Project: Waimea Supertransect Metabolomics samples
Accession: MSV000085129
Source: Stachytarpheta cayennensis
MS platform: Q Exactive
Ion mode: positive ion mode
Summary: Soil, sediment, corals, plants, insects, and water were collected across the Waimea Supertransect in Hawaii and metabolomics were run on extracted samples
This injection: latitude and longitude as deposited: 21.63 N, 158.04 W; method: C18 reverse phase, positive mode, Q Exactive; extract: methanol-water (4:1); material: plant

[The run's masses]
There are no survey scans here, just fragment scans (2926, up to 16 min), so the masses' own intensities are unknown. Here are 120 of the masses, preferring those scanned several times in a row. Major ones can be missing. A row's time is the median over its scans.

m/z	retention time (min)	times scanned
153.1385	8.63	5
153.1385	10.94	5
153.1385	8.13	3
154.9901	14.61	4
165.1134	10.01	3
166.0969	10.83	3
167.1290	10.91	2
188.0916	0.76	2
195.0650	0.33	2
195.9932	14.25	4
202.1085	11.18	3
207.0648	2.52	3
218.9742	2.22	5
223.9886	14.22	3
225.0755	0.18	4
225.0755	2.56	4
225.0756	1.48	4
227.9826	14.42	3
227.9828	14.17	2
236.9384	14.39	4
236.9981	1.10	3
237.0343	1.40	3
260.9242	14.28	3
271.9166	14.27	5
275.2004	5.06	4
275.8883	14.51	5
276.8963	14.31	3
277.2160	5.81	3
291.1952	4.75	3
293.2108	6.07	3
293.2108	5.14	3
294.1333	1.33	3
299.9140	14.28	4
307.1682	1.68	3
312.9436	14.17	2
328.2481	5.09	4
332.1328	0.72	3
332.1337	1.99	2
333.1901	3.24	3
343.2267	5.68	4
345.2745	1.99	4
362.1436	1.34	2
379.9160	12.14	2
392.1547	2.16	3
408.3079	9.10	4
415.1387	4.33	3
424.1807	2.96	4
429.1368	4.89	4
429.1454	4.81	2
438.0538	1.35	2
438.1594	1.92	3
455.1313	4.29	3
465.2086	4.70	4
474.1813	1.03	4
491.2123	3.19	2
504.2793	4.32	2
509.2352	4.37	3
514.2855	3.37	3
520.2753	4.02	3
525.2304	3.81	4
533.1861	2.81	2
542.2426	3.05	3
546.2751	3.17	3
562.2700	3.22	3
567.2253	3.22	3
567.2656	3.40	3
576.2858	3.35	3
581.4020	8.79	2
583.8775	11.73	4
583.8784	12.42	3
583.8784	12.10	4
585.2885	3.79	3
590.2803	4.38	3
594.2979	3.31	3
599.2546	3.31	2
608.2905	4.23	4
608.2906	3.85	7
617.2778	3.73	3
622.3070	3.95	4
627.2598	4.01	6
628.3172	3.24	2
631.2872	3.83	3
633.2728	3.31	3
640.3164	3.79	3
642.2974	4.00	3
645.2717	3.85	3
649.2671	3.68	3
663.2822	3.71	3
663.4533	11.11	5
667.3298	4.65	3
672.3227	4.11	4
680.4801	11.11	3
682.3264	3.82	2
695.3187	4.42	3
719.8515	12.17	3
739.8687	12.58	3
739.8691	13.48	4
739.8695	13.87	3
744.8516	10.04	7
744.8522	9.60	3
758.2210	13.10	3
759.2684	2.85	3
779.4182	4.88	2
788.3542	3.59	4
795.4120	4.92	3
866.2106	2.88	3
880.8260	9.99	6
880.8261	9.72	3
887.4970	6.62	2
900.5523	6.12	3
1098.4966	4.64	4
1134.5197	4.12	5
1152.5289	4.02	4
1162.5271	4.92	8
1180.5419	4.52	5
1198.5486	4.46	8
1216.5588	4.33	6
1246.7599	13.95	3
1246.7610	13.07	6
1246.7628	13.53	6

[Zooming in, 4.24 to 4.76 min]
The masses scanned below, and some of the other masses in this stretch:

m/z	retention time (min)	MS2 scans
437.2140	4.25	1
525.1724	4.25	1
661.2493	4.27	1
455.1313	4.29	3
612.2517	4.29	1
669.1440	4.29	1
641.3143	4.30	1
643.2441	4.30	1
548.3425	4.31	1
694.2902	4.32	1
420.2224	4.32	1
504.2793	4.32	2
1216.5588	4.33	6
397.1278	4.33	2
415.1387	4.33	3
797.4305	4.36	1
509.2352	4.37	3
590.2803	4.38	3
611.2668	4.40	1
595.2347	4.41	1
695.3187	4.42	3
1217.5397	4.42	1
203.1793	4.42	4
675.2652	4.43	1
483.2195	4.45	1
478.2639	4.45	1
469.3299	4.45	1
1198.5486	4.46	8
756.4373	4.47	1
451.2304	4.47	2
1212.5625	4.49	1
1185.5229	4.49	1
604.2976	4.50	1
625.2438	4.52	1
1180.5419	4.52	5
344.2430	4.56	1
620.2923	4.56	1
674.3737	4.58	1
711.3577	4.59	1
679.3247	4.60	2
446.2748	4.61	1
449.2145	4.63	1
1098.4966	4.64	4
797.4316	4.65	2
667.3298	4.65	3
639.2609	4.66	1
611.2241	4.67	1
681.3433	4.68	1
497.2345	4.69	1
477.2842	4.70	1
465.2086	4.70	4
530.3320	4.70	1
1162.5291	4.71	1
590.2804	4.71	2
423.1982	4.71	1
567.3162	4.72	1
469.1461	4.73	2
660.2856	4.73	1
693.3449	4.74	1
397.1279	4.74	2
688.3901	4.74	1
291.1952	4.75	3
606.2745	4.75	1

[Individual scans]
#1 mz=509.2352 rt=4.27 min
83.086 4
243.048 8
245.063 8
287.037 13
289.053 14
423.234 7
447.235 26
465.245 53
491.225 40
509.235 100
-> Likely formula C24H38O10 ([M+Na]+, ion C24H38NaO10+).
Peak formulas, by exact mass: 83.086 C6H11+; 243.048 C8H12NaO7+; 245.063 C8H14NaO7+; 289.053 C9H14NaO9+; 447.235 C23H36NaO7+ (loss of CH2O3); 465.245 C23H38NaO8+ (loss of CO2); 491.225 C24H36NaO9+ (loss of H2O); 509.235 C24H38NaO10+ (precursor)

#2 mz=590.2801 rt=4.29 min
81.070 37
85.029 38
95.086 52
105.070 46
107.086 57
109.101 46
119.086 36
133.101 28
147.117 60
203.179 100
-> Likely formula C27H40O13 ([M+NH4]+, ion C27H44NO13+).
Peak formulas, by exact mass: 81.070 C6H9+; 85.029 C4H5O2+; 95.086 C7H11+; 105.070 C8H9+; 107.086 C8H11+; 109.101 C8H13+; 119.086 C9H11+; 133.101 C10H13+; 147.117 C11H15+; 203.179 C15H23+

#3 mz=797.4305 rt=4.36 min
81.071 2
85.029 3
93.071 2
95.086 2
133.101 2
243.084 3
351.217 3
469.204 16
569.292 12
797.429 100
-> By mass alone: 95.086 C7H11+, 93.071 C7H9+, 85.029 C4H5O2+.

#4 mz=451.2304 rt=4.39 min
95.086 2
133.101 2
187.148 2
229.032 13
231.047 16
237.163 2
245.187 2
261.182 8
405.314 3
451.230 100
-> Likely formula C22H36O8 ([M+Na]+, ion C22H36NaO8+).
Peak formulas, by exact mass: 95.086 C7H11+; 133.101 C10H13+; 187.148 C14H19+; 229.032 C7H10NaO7+; 231.047 C7H12NaO7+; 237.163 C18H21+; 245.187 C15H26NaO+; 261.182 C15H26NaO2+; 451.230 C22H36NaO8+ (precursor)

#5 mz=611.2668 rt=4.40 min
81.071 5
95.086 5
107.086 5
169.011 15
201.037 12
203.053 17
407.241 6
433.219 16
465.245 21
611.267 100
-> Likely formula C28H44O13 ([M+Na]+, ion C28H44NaO13+).
Peak formulas, by exact mass: 81.071 C6H9+; 95.086 C7H11+; 107.086 C8H11+; 169.011 C5H6NaO5+; 201.037 C6H10NaO6+; 203.053 C6H12NaO6+; 407.241 C21H36NaO6+; 433.219 C22H34NaO7+; 465.245 C23H38NaO8+; 611.267 C28H44NaO13+ (precursor)

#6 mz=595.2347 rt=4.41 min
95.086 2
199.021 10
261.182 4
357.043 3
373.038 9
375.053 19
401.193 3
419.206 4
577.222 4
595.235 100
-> Elutes with scan 2, and together they fit one molecule, C27H40O13, as [M+NH4]+ there and [M+Na]+ here. That would make the ion C27H40NaO13+.
Peak formulas, by exact mass: 95.086 C7H11+; 199.021 C6H8NaO6+; 261.182 C15H26NaO2+; 357.043 C12H14NaO11+; 373.038 C12H14NaO12+; 375.053 C12H16NaO12+; 401.193 C21H30NaO6+; 419.206 C21H32NaO7+; 595.235 C27H40NaO13+ (precursor)

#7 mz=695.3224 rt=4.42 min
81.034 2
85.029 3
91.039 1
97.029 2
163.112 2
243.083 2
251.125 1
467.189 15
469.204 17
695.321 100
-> By mass alone: 97.029 C5H5O2+, 91.039 C3H7O3+, 85.029 C4H5O2+, 81.034 C5H5O+.

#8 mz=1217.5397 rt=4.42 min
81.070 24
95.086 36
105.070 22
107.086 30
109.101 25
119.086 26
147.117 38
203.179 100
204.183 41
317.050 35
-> By mass alone: 147.117 C11H15+, 119.086 C9H11+, 109.101 C8H13+, 107.086 C8H11+, 105.070 C8H9+, 95.086 C7H11+, 81.070 C6H9+.

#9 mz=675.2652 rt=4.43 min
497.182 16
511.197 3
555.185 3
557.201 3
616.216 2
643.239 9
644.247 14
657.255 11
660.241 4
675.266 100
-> Ion formula probably C35H39N4O10+. Likely class: Tetrapyrroles and derivatives. A better scan would help confirm this.
Peak formulas, by exact mass: 555.185 C27H29N3O10+•; 557.201 C27H31N3O10+•; 616.216 C32H32N4O9+•; 643.239 C34H35N4O9+ (loss of CH4O); 644.247 C34H36N4O9+•; 657.255 C35H37N4O9+ (loss of H2O); 675.266 C35H39N4O10+ (precursor)

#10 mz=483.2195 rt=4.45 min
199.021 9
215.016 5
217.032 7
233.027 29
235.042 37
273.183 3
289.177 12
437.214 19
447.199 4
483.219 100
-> Likely formula C22H36O10 ([M+Na]+, ion C22H36NaO10+).
Peak formulas, by exact mass: 199.021 C6H8NaO6+; 215.016 C6H8NaO7+; 217.032 C6H10NaO7+; 233.027 C6H10NaO8+; 235.042 C6H12NaO8+; 273.183 C16H26NaO2+; 289.177 C16H26NaO3+; 437.214 C21H34NaO8+ (loss of CH2O2); 483.219 C22H36NaO10+ (precursor)

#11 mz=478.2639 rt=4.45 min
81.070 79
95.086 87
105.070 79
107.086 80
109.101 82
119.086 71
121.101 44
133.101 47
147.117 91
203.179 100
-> Elutes with scan 10, and together they fit one molecule, C22H36O10, as [M+Na]+ there and [M+NH4]+ here. The ion is then C22H40NO10+.
Peak formulas, by exact mass: 81.070 C6H9+; 95.086 C7H11+; 105.070 C8H9+; 107.086 C8H11+; 109.101 C8H13+; 119.086 C9H11+; 121.101 C9H13+; 133.101 C10H13+; 147.117 C11H15+; 203.179 C15H23+

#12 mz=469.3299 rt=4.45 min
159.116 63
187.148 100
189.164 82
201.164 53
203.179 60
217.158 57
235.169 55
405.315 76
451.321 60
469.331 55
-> Level 3: related to the [M+H-H2O]+ ion of Asiatic Acid, CC1CCC2(C(=O)O)CCC3(C)C(=CCC4C5(C)CC(O)C(O)C(C)(CO)C5CCC43C)C2C1C, with -H2 (-2.0157 Da). That gives C30H45O4+. The link is tentative.
Peak formulas, by exact mass: 159.116 C12H15+; 187.148 C14H19+; 189.164 C14H21+; 201.164 C15H21+; 203.179 C15H23+; 217.158 C15H21O+; 405.315 C29H41O+ (loss of CH2O2 + H2O); 451.321 C30H43O3+ (loss of H2O); 469.331 C30H45O4+ (precursor)

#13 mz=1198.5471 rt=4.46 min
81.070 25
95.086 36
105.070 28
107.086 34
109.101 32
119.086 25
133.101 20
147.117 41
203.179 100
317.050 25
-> By mass alone: 147.117 C11H15+, 133.101 C10H13+, 119.086 C9H11+, 109.101 C8H13+, 107.086 C8H11+, 105.070 C8H9+, 95.086 C7H11+, 81.070 C6H9+.

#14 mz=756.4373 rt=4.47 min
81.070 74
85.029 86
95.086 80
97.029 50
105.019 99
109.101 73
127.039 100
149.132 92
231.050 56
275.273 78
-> Ion formula probably C35H66NO16+.
Peak formulas, by exact mass: 81.070 C6H9+; 85.029 C4H5O2+; 95.086 C7H11+; 97.029 C5H5O2+; 105.019 C3H5O4+; 109.101 C8H13+; 127.039 C6H7O3+; 149.132 C11H17+; 231.050 C9H11O7+; 275.273 C20H35+

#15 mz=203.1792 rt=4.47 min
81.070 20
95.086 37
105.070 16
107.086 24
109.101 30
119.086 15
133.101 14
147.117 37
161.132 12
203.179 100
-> Ion formula C15H23+; adduct and structure open.
Peak formulas, by exact mass: 81.070 C6H9+; 95.086 C7H11+; 105.070 C8H9+ (loss of C7H14); 107.086 C8H11+ (loss of C7H12); 109.101 C8H13+ (loss of C7H10); 119.086 C9H11+ (loss of C6H12); 133.101 C10H13+ (loss of C5H10); 147.117 C11H15+ (loss of C4H8); 161.132 C12H17+ (loss of C3H6); 203.179 C15H23+ (precursor)

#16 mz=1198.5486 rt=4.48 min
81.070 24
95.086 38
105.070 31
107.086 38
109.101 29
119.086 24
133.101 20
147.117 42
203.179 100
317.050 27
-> By mass alone: 147.117 C11H15+, 133.101 C10H13+, 119.086 C9H11+, 109.101 C8H13+, 107.086 C8H11+, 105.070 C8H9+, 95.086 C7H11+, 81.070 C6H9+.

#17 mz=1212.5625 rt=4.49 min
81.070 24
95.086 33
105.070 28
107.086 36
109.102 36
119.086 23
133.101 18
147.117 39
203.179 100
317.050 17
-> By mass alone: 147.117 C11H15+, 133.101 C10H13+, 119.086 C9H11+, 109.102 C8H13+, 107.086 C8H11+, 105.070 C8H9+, 95.086 C7H11+, 81.070 C6H9+.

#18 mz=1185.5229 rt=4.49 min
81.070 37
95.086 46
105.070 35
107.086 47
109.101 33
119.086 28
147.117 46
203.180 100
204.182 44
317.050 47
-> By mass alone: 147.117 C11H15+, 119.086 C9H11+, 109.101 C8H13+, 107.086 C8H11+, 105.070 C8H9+, 95.086 C7H11+, 81.070 C6H9+.

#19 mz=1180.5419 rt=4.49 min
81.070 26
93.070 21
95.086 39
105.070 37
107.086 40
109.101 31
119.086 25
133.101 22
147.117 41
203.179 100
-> By mass alone: 147.117 C11H15+, 133.101 C10H13+, 119.086 C9H11+, 109.101 C8H13+, 107.086 C8H11+, 105.070 C8H9+, 95.086 C7H11+, 93.070 C7H9+, 81.070 C6H9+.

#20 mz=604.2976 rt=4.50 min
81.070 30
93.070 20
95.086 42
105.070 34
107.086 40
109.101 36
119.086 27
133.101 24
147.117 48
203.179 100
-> Ion formula probably C28H46NO13+. This ion alone may not settle the call.
Peak formulas, by exact mass: 81.070 C6H9+; 93.070 C7H9+; 95.086 C7H11+; 105.070 C8H9+; 107.086 C8H11+; 109.101 C8H13+; 119.086 C9H11+; 133.101 C10H13+; 147.117 C11H15+; 203.179 C15H23+

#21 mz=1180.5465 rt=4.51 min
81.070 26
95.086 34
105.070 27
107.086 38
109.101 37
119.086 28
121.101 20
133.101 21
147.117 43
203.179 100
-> By mass alone: 147.117 C11H15+, 133.101 C10H13+, 121.101 C9H13+, 119.086 C9H11+, 109.101 C8H13+, 107.086 C8H11+, 105.070 C8H9+, 95.086 C7H11+, 81.070 C6H9+.

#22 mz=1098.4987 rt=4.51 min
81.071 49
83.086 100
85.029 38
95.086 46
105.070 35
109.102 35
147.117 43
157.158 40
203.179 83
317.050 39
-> By mass alone: 147.117 C11H15+, 109.102 C8H13+, 105.070 C8H9+, 95.086 C7H11+, 85.029 C4H5O2+, 83.086 C6H11+, 81.071 C6H9+.

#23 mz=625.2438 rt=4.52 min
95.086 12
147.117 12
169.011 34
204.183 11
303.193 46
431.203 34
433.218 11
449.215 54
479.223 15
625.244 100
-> By mass alone: 147.117 C11H15+, 95.086 C7H11+.

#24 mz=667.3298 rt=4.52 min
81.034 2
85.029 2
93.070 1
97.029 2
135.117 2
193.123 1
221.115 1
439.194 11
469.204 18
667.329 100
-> Likely formula C32H52O13 ([M+Na]+, ion C32H52NaO13+).
Peak formulas, by exact mass: 81.034 C5H5O+; 85.029 C4H5O2+; 93.070 C7H9+; 97.029 C5H5O2+; 135.117 C10H15+; 193.123 C12H17O2+; 221.115 C11H18NaO3+; 439.194 C20H32NaO9+; 469.204 C21H34NaO10+; 667.329 C32H52NaO13+ (precursor)

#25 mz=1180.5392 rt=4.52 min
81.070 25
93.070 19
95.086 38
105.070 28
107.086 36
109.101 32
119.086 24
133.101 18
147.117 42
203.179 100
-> By mass alone: 147.117 C11H15+, 133.101 C10H13+, 119.086 C9H11+, 109.101 C8H13+, 107.086 C8H11+, 105.070 C8H9+, 95.086 C7H11+, 93.070 C7H9+, 81.070 C6H9+.

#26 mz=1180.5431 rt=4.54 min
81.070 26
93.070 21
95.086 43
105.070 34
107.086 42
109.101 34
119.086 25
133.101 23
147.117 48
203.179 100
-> By mass alone: 147.117 C11H15+, 133.101 C10H13+, 119.086 C9H11+, 109.101 C8H13+, 107.086 C8H11+, 105.070 C8H9+, 95.086 C7H11+, 93.070 C7H9+, 81.070 C6H9+.

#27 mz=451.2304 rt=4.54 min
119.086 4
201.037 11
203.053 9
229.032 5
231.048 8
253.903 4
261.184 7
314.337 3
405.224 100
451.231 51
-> Likely formula C22H36O8 ([M+Na]+, ion C22H36NaO8+). A better scan would help confirm this.
Peak formulas, by exact mass: 119.086 C9H11+; 201.037 C6H10NaO6+; 203.053 C6H12NaO6+; 229.032 C7H10NaO7+; 231.048 C7H12NaO7+; 261.184 C15H26NaO2+; 405.224 C21H34NaO6+ (loss of CH2O2); 451.231 C22H36NaO8+ (precursor)

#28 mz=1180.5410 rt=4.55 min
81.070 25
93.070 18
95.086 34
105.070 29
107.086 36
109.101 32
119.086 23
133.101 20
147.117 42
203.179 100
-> By mass alone: 147.117 C11H15+, 133.101 C10H13+, 119.086 C9H11+, 109.101 C8H13+, 107.086 C8H11+, 105.070 C8H9+, 95.086 C7H11+, 93.070 C7H9+, 81.070 C6H9+.

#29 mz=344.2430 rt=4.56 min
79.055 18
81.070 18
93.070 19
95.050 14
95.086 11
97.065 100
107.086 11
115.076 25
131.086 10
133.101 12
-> Ion formula C18H34NO5+; adduct and structure open.
Peak formulas, by exact mass: 79.055 C6H7+; 81.070 C6H9+; 93.070 C7H9+; 95.050 C6H7O+; 95.086 C7H11+; 97.065 C6H9O+; 107.086 C8H11+; 115.076 C6H11O2+; 131.086 C10H11+; 133.101 C10H13+

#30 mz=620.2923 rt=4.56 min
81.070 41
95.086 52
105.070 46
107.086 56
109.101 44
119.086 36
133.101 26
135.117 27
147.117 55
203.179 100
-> Ion formula probably C28H46NO14+.
Peak formulas, by exact mass: 81.070 C6H9+; 95.086 C7H11+; 105.070 C8H9+; 107.086 C8H11+; 109.101 C8H13+; 119.086 C9H11+; 133.101 C10H13+; 135.117 C10H15+; 147.117 C11H15+; 203.179 C15H23+

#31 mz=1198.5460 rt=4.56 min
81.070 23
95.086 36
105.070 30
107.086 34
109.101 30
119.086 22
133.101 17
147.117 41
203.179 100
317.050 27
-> By mass alone: 147.117 C11H15+, 133.101 C10H13+, 119.086 C9H11+, 109.101 C8H13+, 107.086 C8H11+, 105.070 C8H9+, 95.086 C7H11+, 81.070 C6H9+.

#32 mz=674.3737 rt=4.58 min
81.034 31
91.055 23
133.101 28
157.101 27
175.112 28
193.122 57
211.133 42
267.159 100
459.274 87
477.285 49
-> Likely formula C33H52O13 ([M+NH4]+, ion C33H56NO13+).
Peak formulas, by exact mass: 81.034 C5H5O+; 91.055 C7H7+; 133.101 C10H13+; 157.101 C12H13+; 175.112 C12H15O+; 193.122 C12H17O2+; 211.133 C12H19O3+; 267.159 C15H23O4+; 477.285 C27H41O7+

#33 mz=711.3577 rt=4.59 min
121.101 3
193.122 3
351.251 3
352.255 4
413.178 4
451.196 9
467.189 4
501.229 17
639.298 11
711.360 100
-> Ion formula probably C34H56NaO14+. This ion alone may not settle the call.
Peak formulas, by exact mass: 121.101 C9H13+; 193.122 C12H17O2+; 351.251 C19H36NaO4+; 413.178 C18H30NaO9+; 467.189 C21H32NaO10+; 639.298 C30H48NaO13+ (loss of C4H8O); 711.360 C34H56NaO14+ (precursor)

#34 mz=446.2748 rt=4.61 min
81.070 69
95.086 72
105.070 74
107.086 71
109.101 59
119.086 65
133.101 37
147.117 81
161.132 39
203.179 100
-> Ion formula probably C22H40NO8+.
Peak formulas, by exact mass: 81.070 C6H9+; 95.086 C7H11+; 105.070 C8H9+; 107.086 C8H11+; 109.101 C8H13+; 119.086 C9H11+; 133.101 C10H13+; 147.117 C11H15+; 161.132 C12H17+; 203.179 C15H23+

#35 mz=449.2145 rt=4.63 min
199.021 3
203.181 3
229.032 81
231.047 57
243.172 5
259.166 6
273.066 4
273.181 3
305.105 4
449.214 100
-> Likely formula C22H34O8 ([M+Na]+, ion C22H34NaO8+).
Peak formulas, by exact mass: 229.032 C7H10NaO7+; 231.047 C7H12NaO7+; 243.172 C15H24NaO+; 259.166 C15H24NaO2+; 449.214 C22H34NaO8+ (precursor)

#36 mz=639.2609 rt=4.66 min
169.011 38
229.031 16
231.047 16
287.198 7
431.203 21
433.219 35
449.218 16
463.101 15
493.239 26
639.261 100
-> Ion formula probably C29H44NaO14+. This ion alone may not settle the call.

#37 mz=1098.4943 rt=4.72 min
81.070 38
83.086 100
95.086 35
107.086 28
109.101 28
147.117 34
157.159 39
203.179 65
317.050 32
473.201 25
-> By mass alone: 157.159 C10H21O+, 147.117 C11H15+, 109.101 C8H13+, 107.086 C8H11+, 95.086 C7H11+, 83.086 C6H11+, 81.070 C6H9+.

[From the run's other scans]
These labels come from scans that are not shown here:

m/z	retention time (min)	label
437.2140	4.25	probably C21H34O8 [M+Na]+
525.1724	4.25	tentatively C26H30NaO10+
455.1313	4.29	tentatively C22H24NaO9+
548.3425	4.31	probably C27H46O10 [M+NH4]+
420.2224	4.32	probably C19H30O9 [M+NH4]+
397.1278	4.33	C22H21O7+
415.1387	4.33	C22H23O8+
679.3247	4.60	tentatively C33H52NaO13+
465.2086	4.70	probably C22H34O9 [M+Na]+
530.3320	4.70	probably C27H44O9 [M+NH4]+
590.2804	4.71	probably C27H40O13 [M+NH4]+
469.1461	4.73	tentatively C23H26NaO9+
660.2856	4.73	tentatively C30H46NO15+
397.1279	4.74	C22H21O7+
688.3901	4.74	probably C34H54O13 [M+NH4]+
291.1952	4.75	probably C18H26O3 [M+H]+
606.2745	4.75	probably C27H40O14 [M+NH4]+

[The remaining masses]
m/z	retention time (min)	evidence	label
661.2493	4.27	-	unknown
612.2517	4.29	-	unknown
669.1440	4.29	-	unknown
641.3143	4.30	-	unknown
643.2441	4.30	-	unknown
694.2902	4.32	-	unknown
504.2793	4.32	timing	probably [M+NH4]+ of the molecule that gives 509.2352 (C24H38O10)
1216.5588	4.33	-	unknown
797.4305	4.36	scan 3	unknown
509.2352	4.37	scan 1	probably C24H38O10 [M+Na]+
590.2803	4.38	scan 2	probably C27H40O13 [M+NH4]+
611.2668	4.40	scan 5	probably C28H44O13 [M+Na]+
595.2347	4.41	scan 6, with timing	probably [M+Na]+ of the molecule that gives 590.2803 (C27H40O13)
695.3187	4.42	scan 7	unknown
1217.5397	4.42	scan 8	unknown
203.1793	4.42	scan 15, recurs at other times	C15H23+ (perhaps background, or a peak's tail)
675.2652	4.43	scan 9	tentatively C35H39N4O10+
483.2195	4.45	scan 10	probably C22H36O10 [M+Na]+
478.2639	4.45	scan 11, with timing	probably [M+NH4]+ of the molecule that gives 483.2195 (C22H36O10)
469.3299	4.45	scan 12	C30H45O4+
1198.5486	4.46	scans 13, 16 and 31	unknown
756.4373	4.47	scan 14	tentatively C35H66NO16+
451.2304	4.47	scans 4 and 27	probably C22H36O8 [M+Na]+
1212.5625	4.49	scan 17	unknown
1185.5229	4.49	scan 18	unknown
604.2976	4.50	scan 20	tentatively C28H46NO13+
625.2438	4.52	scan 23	unknown
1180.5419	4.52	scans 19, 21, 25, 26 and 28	unknown
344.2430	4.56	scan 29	C18H34NO5+
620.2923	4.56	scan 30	tentatively C28H46NO14+
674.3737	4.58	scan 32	probably C33H52O13 [M+NH4]+
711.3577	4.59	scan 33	tentatively C34H56NaO14+
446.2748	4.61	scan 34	tentatively C22H40NO8+
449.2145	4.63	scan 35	probably C22H34O8 [M+Na]+
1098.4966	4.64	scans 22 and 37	unknown
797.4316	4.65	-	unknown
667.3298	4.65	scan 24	probably C32H52O13 [M+Na]+
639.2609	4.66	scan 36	tentatively C29H44NaO14+
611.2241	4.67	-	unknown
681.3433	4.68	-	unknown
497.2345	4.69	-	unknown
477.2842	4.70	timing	probably [M+H-2H2O]+ of the molecule that gives 530.3320 (C27H44O9)
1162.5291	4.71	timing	probably [2M+NH4]+ of the molecule that gives 590.2804 (C27H40O13)
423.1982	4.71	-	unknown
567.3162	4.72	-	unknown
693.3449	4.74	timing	probably [M+Na]+ of the molecule that gives 688.3901 (C34H54O13)

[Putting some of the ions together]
- At 4.37 min, 2 masses probably come from one molecule, C24H38O10: 509.2352 [M+Na]+ and 504.2793 [M+NH4]+.
- At 4.38 min, 2 masses probably come from one molecule, C27H40O13: 590.2803 [M+NH4]+ and 595.2347 [M+Na]+.
- At 4.45 min, 2 masses probably come from one molecule, C22H36O10: 483.2195 [M+Na]+ and 478.2639 [M+NH4]+.
- At 4.70 min, 2 masses probably come from one molecule, C27H44O9: 530.3320 [M+NH4]+ and 477.2842 [M+H-2H2O]+.
- At 4.71 min, 2 masses probably come from one molecule, C27H40O13: 590.2804 [M+NH4]+ and 1162.5291 [2M+NH4]+.
- At 4.74 min, 2 masses probably come from one molecule, C34H54O13: 688.3901 [M+NH4]+ and 693.3449 [M+Na]+.